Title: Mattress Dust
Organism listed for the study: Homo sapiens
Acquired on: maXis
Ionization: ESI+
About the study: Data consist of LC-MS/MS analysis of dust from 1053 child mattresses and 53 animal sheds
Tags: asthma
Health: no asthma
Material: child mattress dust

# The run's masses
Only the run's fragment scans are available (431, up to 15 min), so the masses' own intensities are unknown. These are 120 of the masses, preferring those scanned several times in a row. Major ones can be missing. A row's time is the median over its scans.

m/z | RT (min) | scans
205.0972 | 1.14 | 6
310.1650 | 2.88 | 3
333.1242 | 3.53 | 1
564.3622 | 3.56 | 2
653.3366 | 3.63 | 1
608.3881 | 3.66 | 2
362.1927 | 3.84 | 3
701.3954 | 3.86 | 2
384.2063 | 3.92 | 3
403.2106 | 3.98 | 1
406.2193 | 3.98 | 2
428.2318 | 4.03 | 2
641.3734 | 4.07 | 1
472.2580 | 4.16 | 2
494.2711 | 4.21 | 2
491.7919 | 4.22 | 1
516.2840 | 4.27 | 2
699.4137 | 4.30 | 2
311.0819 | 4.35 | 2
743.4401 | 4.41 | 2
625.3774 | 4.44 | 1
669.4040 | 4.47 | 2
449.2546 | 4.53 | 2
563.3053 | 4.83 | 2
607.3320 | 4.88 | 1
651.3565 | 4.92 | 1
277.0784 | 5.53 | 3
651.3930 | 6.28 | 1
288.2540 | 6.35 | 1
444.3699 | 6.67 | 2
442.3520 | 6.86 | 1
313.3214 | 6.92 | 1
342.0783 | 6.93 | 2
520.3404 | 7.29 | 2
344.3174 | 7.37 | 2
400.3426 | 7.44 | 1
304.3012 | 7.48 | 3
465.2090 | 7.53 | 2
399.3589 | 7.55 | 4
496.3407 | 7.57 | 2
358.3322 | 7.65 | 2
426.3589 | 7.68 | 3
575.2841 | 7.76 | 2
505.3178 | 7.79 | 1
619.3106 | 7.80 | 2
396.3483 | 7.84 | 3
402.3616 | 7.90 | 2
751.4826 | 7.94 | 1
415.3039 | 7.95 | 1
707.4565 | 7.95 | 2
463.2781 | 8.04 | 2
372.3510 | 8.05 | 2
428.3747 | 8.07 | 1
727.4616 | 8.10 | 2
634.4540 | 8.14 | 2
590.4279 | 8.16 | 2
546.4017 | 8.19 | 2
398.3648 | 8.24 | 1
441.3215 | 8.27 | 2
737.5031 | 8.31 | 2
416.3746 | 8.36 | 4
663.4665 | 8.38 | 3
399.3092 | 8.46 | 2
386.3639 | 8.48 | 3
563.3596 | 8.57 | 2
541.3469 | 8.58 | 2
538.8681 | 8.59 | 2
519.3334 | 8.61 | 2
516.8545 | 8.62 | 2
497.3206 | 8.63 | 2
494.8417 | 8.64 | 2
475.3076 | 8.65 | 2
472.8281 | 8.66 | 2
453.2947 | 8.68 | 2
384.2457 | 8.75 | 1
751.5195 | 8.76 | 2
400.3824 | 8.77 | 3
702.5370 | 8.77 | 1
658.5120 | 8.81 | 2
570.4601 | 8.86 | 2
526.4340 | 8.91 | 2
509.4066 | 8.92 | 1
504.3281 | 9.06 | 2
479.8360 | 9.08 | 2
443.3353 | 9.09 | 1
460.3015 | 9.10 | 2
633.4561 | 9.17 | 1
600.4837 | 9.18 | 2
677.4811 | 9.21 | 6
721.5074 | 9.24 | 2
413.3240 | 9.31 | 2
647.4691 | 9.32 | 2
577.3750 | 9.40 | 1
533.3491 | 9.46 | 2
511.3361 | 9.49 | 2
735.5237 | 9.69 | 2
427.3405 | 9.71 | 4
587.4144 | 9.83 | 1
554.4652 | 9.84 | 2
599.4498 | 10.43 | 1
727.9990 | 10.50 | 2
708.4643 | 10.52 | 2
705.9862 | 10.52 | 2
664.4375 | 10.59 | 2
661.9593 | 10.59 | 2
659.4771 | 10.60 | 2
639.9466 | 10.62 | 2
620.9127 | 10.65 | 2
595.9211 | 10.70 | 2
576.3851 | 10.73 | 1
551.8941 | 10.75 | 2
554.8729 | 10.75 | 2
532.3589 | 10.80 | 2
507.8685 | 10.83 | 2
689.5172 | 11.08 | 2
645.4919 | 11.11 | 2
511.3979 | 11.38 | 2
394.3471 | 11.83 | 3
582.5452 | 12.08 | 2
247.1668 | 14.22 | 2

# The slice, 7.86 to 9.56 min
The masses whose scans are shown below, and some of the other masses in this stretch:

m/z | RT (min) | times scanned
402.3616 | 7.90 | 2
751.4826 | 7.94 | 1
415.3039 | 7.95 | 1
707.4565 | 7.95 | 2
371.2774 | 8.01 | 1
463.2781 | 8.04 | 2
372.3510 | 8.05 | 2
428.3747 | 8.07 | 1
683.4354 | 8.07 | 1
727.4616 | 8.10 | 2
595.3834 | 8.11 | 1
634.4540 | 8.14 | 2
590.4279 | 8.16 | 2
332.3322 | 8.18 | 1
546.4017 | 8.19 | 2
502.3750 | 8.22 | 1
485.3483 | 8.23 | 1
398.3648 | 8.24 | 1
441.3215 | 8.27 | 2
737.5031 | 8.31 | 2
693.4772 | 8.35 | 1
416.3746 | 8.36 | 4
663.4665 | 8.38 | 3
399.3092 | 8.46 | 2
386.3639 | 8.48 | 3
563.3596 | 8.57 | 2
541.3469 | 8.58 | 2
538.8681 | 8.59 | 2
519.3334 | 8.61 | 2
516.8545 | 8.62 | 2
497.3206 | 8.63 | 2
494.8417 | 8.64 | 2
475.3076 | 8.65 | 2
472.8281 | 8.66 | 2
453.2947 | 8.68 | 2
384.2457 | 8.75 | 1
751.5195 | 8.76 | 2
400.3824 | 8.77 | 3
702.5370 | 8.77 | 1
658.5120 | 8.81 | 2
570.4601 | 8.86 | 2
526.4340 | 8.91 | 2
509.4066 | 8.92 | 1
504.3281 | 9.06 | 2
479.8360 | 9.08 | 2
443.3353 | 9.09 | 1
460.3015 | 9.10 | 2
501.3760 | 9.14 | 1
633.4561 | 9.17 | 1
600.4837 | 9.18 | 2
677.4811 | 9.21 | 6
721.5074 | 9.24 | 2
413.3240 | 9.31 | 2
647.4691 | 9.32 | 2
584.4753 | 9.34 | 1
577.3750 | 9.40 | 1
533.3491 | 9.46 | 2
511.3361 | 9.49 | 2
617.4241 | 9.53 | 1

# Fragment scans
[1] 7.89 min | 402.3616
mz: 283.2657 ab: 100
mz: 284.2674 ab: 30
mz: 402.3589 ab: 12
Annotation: Ion formula probably C23H48NO4+. Confidence 0.63.
Structure candidates for C23H48NO4 [M]+, most likely first:
  2-hexadecanoyloxyethyl-bis(2-hydroxyethyl)-methylazanium, CCCCCCCCCCCCCCCC(=O)OCC[N+](C)(CCO)CCO: 0.47
  other: 0.53
Fragment ions:
  402.3589 C23H48NO4+ (precursor)
  283.2657 C18H35O2+

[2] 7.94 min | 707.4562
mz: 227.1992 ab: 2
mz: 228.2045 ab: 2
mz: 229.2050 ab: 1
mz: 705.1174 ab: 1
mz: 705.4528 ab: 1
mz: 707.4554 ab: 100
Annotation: Ion formula probably C34H68NaO13+. This scan alone may not settle the call.

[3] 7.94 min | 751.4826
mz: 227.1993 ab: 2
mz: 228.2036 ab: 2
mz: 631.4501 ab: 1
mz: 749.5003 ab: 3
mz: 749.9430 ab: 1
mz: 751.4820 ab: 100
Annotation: Composition C36H72NaO14+; not identified further. This ion alone may not settle the call.

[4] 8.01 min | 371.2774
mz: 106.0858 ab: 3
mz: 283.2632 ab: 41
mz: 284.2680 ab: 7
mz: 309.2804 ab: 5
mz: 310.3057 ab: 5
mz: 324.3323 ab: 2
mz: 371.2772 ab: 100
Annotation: Fragments with one fitting formula: 106.0858 C4H12NO2+. Ranked ion formulas (unconfirmed): C21H39O5+ 0.34. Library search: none.

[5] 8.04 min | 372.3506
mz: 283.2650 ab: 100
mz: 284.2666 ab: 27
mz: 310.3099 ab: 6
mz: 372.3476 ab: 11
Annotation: Tentatively 2-hexadecanoyloxyethyl-(2-hydroxyethyl)-dimethylazanium, CCCCCCCCCCCCCCCC(=O)OCC[N+](C)(C)CCO or a related isomer (C22H46NO3, [M]+). Confidence 0.63. Class: Organonitrogen compounds.
Fragment ions:
  372.3476 C22H46NO3+ (precursor)
  310.3099 C20H40NO+
  283.2650 C18H35O2+

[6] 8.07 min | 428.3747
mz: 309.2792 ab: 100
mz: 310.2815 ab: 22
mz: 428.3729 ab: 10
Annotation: Tentatively CCCCCCCCC=CCCCCCCCC(=O)OCC[N+](C)(CCO)CCO or a related isomer (C25H50NO4, [M]+). Confidence 0.59.
Fragment ions:
  428.3729 C25H50NO4+ (precursor)
  309.2792 C20H37O2+

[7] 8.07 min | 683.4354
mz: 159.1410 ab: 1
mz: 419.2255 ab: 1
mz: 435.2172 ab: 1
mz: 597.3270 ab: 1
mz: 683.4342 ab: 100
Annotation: Ion formula probably C37H63O11+. This scan alone may not settle the call. Confidence 0.87.
Fragment ions:
  683.4342 C37H63O11+ (precursor)
  597.3270 C31H49O11+
  435.2172 C20H35O10+
  419.2255 C20H35O9+

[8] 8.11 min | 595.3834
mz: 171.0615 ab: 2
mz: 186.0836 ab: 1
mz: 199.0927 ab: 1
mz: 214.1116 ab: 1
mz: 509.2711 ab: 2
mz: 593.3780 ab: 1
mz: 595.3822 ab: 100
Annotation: Ion formula probably C33H55O9+. This scan alone may not settle the call.

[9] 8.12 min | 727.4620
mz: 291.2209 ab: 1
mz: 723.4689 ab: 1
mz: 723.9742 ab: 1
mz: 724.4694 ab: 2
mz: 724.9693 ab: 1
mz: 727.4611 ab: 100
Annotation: Composition C37H68NaO12+; not identified further. This ion alone may not settle the call.

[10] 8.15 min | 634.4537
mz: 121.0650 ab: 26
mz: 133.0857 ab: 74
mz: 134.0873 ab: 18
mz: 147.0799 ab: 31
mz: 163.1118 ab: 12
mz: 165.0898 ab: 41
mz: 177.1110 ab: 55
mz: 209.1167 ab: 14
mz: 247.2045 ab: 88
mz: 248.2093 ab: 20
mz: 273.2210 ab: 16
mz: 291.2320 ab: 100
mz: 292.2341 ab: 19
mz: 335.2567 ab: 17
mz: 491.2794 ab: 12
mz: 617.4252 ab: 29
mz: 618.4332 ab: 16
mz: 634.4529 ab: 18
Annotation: [M+NH4]+ of C33H60O10; best candidate, uncertain: Nonoxynol-9, CCCCCCCCCc1ccc(OCCOCCOCCOCCOCCOCCOCCOCCOCCO)cc1. Confidence 0.53. Class: Phenol ethers.
Structure candidates for C33H60O10 [M+NH4]+, most likely first:
  Nonoxynol-9, CCCCCCCCCc1ccc(OCCOCCOCCOCCOCCOCCOCCOCCOCCO)cc1: 0.53
  CCC(C)CCC(CC)c1ccc(OCCOCCOCCOCCOCCOCCOCCOCCOCCO)cc1: 0.07
  CCC(C)CC(C)(CC)c1ccc(OCCOCCOCCOCCOCCOCCOCCOCCOCCO)cc1: 0.06
  CCCCCCC(C)(C)c1ccc(OCCOCCOCCOCCOCCOCCOCCOCCOCCO)cc1: 0.05
  other: 0.29
Fragment ions:
  634.4529 C33H64NO10+ (precursor)
  617.4252 C33H61O10+
  491.2794 C24H43O10+
  335.2567 C21H35O3+
  291.2320 C19H31O2+
  273.2210 C19H29O+
  247.2045 C17H27O+
  209.1167 C12H17O3+
  165.0898 C10H13O2+
  163.1118 C11H15O+
  147.0799 C10H11O+
  133.0857 C6H13O3+
  121.0650 C8H9O+

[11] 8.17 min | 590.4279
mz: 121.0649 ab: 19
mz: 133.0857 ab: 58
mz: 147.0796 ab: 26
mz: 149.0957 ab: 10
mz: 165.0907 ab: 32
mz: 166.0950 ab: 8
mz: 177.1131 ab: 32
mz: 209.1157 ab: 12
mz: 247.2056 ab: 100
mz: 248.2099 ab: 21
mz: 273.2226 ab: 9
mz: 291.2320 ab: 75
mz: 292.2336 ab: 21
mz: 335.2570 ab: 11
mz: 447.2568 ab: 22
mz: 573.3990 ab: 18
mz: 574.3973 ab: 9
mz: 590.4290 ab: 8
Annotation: Tentatively CCCCCCCCCc1ccc(OCCOCCOCCOCCOCCOCCOCCOCCO)cc1 or a related isomer (C31H56O9, [M+NH4]+). Confidence 0.52. Class: Benzene and substituted derivatives.
Structure candidates for C31H56O9 [M+NH4]+, most likely first:
  CCCCCCC(C)(C)c1ccc(OCCOCCOCCOCCOCCOCCOCCOCCO)cc1: 0.19
  CCCCCCCCCc1ccc(OCCOCCOCCOCCOCCOCCOCCOCCO)cc1: 0.19
  other: 0.62
Fragment ions:
  590.4290 C31H60NO9+ (precursor)
  574.3973 C30H56NO9+
  573.3990 C31H57O9+
  447.2568 C22H39O9+
  291.2320 C19H31O2+
  273.2226 C19H29O+
  247.2056 C17H27O+
  209.1157 C12H17O3+
  165.0907 C10H13O2+
  149.0957 C10H13O+
  147.0796 C10H11O+
  121.0649 C8H9O+

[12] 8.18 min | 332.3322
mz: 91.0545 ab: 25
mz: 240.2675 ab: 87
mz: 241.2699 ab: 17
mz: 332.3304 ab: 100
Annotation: Benzyl-dimethyl-tetradecylammonium, CCCCCCCCCCCCCC[N+](C)(C)Cc1ccccc1 or a close isomer (C23H42N, [M]+). Confidence 0.97. Class: Benzene and substituted derivatives.
Fragment ions:
  332.3304 C23H42N+ (precursor)
  240.2675 C16H34N+
  91.0545 C7H7+

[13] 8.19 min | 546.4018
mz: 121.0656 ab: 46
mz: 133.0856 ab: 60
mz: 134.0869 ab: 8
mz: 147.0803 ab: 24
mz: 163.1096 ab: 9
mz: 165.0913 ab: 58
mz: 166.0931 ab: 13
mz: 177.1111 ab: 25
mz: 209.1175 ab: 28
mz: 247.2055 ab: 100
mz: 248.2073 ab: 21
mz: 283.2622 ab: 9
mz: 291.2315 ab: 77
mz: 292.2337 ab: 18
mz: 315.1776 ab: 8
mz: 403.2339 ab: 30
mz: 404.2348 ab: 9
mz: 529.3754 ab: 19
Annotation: Tentatively CCCCCCCCCc1ccc(OCCOCCOCCOCCOCCOCCOCCO)cc1 or a related isomer (C29H52O8, [M+NH4]+). Confidence 0.51.
Structure candidates for C29H52O8 [M+NH4]+, most likely first:
  CCCCCCCCCc1ccc(OCCOCCOCCOCCOCCOCCOCCO)cc1: 0.21
  CCCCCCC(C)(C)c1ccc(OCCOCCOCCOCCOCCOCCOCCO)cc1: 0.17
  other: 0.62
Fragment ions:
  529.3754 C29H53O8+
  403.2339 C20H35O8+
  315.1776 C16H27O6+
  291.2315 C19H31O2+
  283.2622 C18H35O2+
  247.2055 C17H27O+
  209.1175 C12H17O3+
  165.0913 C10H13O2+
  163.1096 C11H15O+
  147.0803 C10H11O+
  121.0656 C8H9O+

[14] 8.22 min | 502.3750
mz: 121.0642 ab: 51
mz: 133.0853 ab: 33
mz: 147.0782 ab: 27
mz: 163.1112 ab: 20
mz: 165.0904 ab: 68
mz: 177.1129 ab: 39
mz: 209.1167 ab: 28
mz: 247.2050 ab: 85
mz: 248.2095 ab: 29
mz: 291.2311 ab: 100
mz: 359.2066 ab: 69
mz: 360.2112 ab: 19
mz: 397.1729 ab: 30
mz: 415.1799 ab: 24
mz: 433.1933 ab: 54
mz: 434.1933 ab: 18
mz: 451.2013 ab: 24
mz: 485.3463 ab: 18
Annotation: C27H52NO7+; most likely C27H48O7 as [M+NH4]+. No structure assigned. Confidence 0.93. Class: Benzene and substituted derivatives.
Structure candidates for C27H48O7 [M+NH4]+, most likely first:
  CCCCCCC(C)(C)c1ccc(OCCOCCOCCOCCOCCOCCO)cc1: 0.24
  CCCCCCCCCc1ccc(OCCOCCOCCOCCOCCOCCO)cc1: 0.22
  CCCCCCCCCc1ccccc1OCCOCCOCCOCCOCCOCCO: 0.04
  other: 0.50
Fragment ions:
  485.3463 C27H49O7+
  359.2066 C18H31O7+
  247.2050 C17H27O+
  209.1167 C12H17O3+
  165.0904 C10H13O2+
  163.1112 C11H15O+
  121.0642 C8H9O+

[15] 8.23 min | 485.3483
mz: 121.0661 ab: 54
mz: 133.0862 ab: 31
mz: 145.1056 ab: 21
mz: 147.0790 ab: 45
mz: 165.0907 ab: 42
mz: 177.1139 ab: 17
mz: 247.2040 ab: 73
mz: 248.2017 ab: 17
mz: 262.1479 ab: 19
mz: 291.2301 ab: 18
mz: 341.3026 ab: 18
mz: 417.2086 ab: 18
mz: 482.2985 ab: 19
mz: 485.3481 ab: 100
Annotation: Appears at about the same time as scan 14, and together they fit one molecule, C27H48O7, as [M+NH4]+ there and [M+H]+ here. Tentatively CCCCCCCCCc1ccc(OCCOCCOCCOCCOCCOCCO)cc1 or a related isomer (C27H48O7, [M+H]+). Confidence 0.52. Class: Phenol ethers.
Structure candidates for C27H48O7 [M+H]+, most likely first:
  CCCCCCCCCc1ccc(OCCOCCOCCOCCOCCOCCO)cc1: 0.44
  CCCCCCC(C)(C)c1ccc(OCCOCCOCCOCCOCCOCCO)cc1: 0.11
  CCCCCCCCCc1ccccc1OCCOCCOCCOCCOCCOCCO: 0.09
  CCC(C)CCC(CC)c1ccc(OCCOCCOCCOCCOCCOCCO)cc1: 0.05
  other: 0.31
Fragment ions:
  485.3481 C27H49O7+ (precursor)
  341.3026 C21H41O3+
  291.2301 C19H31O2+
  247.2040 C17H27O+
  165.0907 C10H13O2+
  147.0790 C10H11O+
  121.0661 C8H9O+

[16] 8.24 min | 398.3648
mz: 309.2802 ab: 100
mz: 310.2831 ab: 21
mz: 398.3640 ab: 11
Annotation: Tentatively CCCCCCCCC=CCCCCCCCC(=O)OCC[N+](C)(C)CCO or a related isomer (C24H48NO3, [M]+). Confidence 0.58. Class: Fatty Acyls.
Fragment ions:
  398.3640 C24H48NO3+ (precursor)
  309.2802 C20H37O2+

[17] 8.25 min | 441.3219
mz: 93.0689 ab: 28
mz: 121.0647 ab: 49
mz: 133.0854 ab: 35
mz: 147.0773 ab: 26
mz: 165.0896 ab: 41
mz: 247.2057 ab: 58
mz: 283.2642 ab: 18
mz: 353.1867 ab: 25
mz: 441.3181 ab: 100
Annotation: Tentatively CCCCCCCCCc1ccc(OCCOCCOCCOCCOCCO)cc1 or a related isomer (C25H44O6, [M+H]+). Confidence 0.52. Class: Phenol ethers.
Structure candidates for C25H44O6 [M+H]+, most likely first:
  CCCCCCCCCc1ccc(OCCOCCOCCOCCOCCO)cc1: 0.21
  CCCCCCC(C)(C)c1ccc(OCCOCCOCCOCCOCCO)cc1: 0.09
  CCC(C)CCC(CC)c1ccc(OCCOCCOCCOCCOCCO)cc1: 0.04
  other: 0.66
Fragment ions:
  441.3181 C25H45O6+ (precursor)
  283.2642 C18H35O2+
  247.2057 C17H27O+
  165.0896 C10H13O2+
  121.0647 C8H9O+
  93.0689 C7H9+

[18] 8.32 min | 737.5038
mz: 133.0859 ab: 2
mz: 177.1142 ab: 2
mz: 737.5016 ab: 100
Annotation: Composition C36H74NaO13+; not identified further. This ion alone may not settle the call.

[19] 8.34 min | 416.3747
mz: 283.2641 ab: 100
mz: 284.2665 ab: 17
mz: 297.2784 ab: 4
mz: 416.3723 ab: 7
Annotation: Ion formula probably C24H50NO4+. Confidence 0.71.
Fragment ions:
  416.3723 C24H50NO4+ (precursor)
  297.2784 C19H37O2+
  283.2641 C18H35O2+

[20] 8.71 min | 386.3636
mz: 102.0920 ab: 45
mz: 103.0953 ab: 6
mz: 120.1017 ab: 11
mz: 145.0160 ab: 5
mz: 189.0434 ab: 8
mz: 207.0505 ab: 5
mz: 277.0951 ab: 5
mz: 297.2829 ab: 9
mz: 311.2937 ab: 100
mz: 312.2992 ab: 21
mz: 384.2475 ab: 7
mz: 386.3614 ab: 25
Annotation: C23H48NO3+; most likely C23H47NO3 as [M+H]+. No structure assigned. Confidence 0.99. Class: Fatty Acyls.
Structure candidates for C23H47NO3 [M+H]+, most likely first:
  2-[2-hydroxyethyl(methyl)amino]ethyl octadecanoate, CCCCCCCCCCCCCCCCCC(=O)OCCN(C)CCO: 0.27
  other: 0.73
Fragment ions:
  386.3614 C23H48NO3+ (precursor)
  311.2937 C20H39O2+
  120.1017 C5H14NO2+
  102.0920 C5H12NO+

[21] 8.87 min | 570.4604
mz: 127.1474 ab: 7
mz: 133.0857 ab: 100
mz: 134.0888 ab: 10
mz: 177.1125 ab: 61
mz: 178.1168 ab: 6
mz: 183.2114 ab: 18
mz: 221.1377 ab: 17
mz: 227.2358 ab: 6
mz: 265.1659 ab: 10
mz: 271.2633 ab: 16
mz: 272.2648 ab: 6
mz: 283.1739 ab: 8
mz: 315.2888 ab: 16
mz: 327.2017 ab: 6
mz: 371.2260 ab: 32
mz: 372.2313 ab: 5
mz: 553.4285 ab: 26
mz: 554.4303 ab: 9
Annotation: C29H64NO9+; most likely C29H60O9 as [M+NH4]+. No structure assigned. Confidence 0.99. Class: Organooxygen compounds.
Structure candidates for C29H60O9 [M+NH4]+, most likely first:
  CCCCCCCCCCCCCOCCOCCOCCOCCOCCOCCOCCOCCO: 0.28
  CC(C)CCCCCCCCCCOCCOCCOCCOCCOCCOCCOCCOCCO: 0.10
  other: 0.62
Fragment ions:
  553.4285 C29H61O9+
  371.2260 C16H35O9+
  327.2017 C14H31O8+
  283.1739 C12H27O7+
  271.2633 C17H35O2+
  265.1659 C12H25O6+
  227.2358 C15H31O+
  221.1377 C10H21O5+
  183.2114 C13H27+
  133.0857 C6H13O3+
  127.1474 C9H19+

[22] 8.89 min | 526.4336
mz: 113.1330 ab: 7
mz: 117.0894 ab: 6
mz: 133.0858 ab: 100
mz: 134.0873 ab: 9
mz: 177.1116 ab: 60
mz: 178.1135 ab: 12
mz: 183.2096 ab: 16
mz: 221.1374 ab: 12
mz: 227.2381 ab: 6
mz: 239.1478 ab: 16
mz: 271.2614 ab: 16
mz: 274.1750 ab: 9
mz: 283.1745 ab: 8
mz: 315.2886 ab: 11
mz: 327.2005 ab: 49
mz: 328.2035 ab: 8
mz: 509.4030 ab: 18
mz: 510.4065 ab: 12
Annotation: C27H60NO8+; most likely C27H56O8 as [M+NH4]+. No structure assigned. Confidence 0.99. Class: Organooxygen compounds.
Structure candidates for C27H56O8 [M+NH4]+, most likely first:
  CCCCCCCCCCCCCOCCOCCOCCOCCOCCOCCOCCO: 0.23
  CC(C)CCCCCCCCCCOCCOCCOCCOCCOCCOCCOCCO: 0.15
  other: 0.62
Fragment ions:
  509.4030 C27H57O8+
  327.2005 C14H31O8+
  283.1745 C12H27O7+
  271.2614 C17H35O2+
  239.1478 C10H23O6+
  227.2381 C15H31O+
  183.2096 C13H27+
  117.0894 C6H13O2+
  113.1330 C8H17+

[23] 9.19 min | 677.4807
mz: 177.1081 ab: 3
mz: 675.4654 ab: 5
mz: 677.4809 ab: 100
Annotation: Ion formula probably C34H70NaO11+. This ion alone may not settle the call.

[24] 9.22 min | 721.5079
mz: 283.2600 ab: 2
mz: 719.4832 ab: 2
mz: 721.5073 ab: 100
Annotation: C36H74NaO12+; most likely C36H74O12 as [M+Na]+. No structure assigned. This ion alone may not settle the call. Confidence 0.80.
Fragment ions:
  721.5073 C36H74NaO12+ (precursor)
  283.2600 C18H35O2+

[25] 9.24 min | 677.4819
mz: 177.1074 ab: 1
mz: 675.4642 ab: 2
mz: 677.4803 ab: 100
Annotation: Composition C34H70NaO11+; not identified further. This ion alone may not settle the call.

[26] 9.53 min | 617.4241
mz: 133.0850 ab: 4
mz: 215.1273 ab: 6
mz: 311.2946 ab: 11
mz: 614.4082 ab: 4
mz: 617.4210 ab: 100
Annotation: Tentatively Nonoxynol-9, CCCCCCCCCc1ccc(OCCOCCOCCOCCOCCOCCOCCOCCOCCO)cc1 or a related isomer (C33H60O10, [M+H]+). Confidence 0.52.
Structure candidates for C33H60O10 [M+H]+, most likely first:
  Nonoxynol-9, CCCCCCCCCc1ccc(OCCOCCOCCOCCOCCOCCOCCOCCOCCO)cc1: 0.47
  other: 0.53
Fragment ions:
  617.4210 C33H61O10+ (precursor)
  311.2946 C20H39O2+
  215.1273 C11H19O4+
  133.0850 C6H13O3+

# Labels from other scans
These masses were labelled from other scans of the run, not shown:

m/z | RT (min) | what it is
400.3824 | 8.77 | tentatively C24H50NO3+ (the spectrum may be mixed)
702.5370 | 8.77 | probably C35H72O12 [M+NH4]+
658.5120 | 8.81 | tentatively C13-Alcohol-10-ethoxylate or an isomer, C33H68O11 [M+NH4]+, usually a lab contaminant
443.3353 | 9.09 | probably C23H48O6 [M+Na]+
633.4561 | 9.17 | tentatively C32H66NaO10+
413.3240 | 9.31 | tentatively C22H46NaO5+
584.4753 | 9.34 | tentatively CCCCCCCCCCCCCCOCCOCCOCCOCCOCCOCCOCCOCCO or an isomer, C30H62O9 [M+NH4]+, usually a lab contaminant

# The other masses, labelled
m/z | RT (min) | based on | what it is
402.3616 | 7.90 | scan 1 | tentatively C23H48NO4+
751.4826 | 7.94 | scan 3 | probably C36H72NaO14+
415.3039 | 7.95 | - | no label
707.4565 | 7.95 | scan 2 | tentatively C34H68NaO13+
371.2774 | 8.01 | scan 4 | no label
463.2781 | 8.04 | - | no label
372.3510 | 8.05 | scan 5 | tentatively 2-hexadecanoyloxyethyl-(2-hydroxyethyl)-dimethylazanium or an isomer, C22H46NO3 [M]+
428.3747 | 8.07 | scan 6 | tentatively CCCCCCCCC=CCCCCCCCC(=O)OCC[N+](C)(CCO)CCO or an isomer, C25H50NO4 [M]+, usually a lab contaminant
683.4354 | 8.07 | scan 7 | tentatively C37H63O11+
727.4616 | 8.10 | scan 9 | probably C37H68NaO12+
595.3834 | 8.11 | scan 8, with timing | tentatively C33H55O9+, though it may just be [M+Na]+ of the molecule that gives 590.4279 (tentatively CCCCCCCCCc1ccc(OCCOCCOCCOCCOCCOCCOCCOCCO)cc1 or an isomer), usually a lab contaminant
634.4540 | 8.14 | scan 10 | tentatively Nonoxynol-9, C33H60O10 [M+NH4]+, usually a lab contaminant
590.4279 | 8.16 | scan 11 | tentatively CCCCCCCCCc1ccc(OCCOCCOCCOCCOCCOCCOCCOCCO)cc1 or an isomer, C31H56O9 [M+NH4]+, usually a lab contaminant
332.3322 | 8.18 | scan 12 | Benzyl-dimethyl-tetradecylammonium or an isomer, C23H42N [M]+, usually a lab contaminant
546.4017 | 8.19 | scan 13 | tentatively CCCCCCCCCc1ccc(OCCOCCOCCOCCOCCOCCOCCO)cc1 or an isomer, C29H52O8 [M+NH4]+, usually a lab contaminant
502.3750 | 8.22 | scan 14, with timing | probably [M+NH4]+ of the molecule that gives 485.3483 (tentatively CCCCCCCCCc1ccc(OCCOCCOCCOCCOCCOCCO)cc1 or an isomer), usually a lab contaminant
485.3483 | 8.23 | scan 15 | tentatively CCCCCCCCCc1ccc(OCCOCCOCCOCCOCCOCCO)cc1 or an isomer, C27H48O7 [M+H]+, usually a lab contaminant
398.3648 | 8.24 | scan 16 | tentatively CCCCCCCCC=CCCCCCCCC(=O)OCC[N+](C)(C)CCO or an isomer, C24H48NO3 [M]+, usually a lab contaminant
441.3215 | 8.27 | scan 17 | tentatively CCCCCCCCCc1ccc(OCCOCCOCCOCCOCCO)cc1 or an isomer, C25H44O6 [M+H]+, usually a lab contaminant
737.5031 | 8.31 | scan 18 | probably C36H74NaO13+
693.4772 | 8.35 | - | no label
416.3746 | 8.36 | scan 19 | tentatively C24H50NO4+
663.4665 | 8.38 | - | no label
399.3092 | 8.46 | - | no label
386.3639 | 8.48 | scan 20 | probably C23H47NO3 [M+H]+
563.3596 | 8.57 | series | probably a PEG-type polymer or detergent, in a series with steps of C2H4O
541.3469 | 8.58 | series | probably a PEG-type polymer or detergent, in a series with steps of C2H4O
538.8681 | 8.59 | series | probably a PEG-type polymer or detergent, in a series with steps of C2H4O
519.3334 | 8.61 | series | probably a PEG-type polymer or detergent, in a series with steps of C2H4O
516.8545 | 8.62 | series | probably a PEG-type polymer or detergent, in a series with steps of C2H4O
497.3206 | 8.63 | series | probably a PEG-type polymer or detergent, in a series with steps of C2H4O
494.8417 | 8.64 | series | probably a PEG-type polymer or detergent, in a series with steps of C2H4O
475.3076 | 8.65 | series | probably a PEG-type polymer or detergent, in a series with steps of C2H4O
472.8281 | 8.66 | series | probably a PEG-type polymer or detergent, in a series with steps of C2H4O
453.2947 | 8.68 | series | probably a PEG-type polymer or detergent, in a series with steps of C2H4O
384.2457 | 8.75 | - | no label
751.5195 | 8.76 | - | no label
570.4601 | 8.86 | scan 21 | probably C29H60O9 [M+NH4]+
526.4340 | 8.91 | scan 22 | probably C27H56O8 [M+NH4]+
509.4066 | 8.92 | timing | probably [M+H]+ of the molecule that gives 526.4340 (C27H56O8)
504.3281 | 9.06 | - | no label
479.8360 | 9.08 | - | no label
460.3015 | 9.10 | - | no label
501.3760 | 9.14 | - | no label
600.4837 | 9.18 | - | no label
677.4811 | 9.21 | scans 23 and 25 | tentatively C34H70NaO11+
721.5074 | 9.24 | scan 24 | probably C36H74O12 [M+Na]+
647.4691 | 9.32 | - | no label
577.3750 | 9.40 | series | probably a PEG-type polymer or detergent, in a series with steps of C2H4O
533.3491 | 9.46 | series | probably a PEG-type polymer or detergent, in a series with steps of C2H4O
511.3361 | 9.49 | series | probably a PEG-type polymer or detergent, in a series with steps of C2H4O
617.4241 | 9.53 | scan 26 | tentatively Nonoxynol-9 or an isomer, C33H60O10 [M+H]+, usually a lab contaminant

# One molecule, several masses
- At 8.23 min, 2 masses probably come from one molecule, tentatively CCCCCCCCCc1ccc(OCCOCCOCCOCCOCCOCCO)cc1 or an isomer (C27H48O7), usually a lab contaminant: 485.3483 [M+H]+ and 502.3750 [M+NH4]+.
- At 8.91 min, 2 masses probably come from one molecule, C27H56O8: 526.4340 [M+NH4]+ and 509.4066 [M+H]+.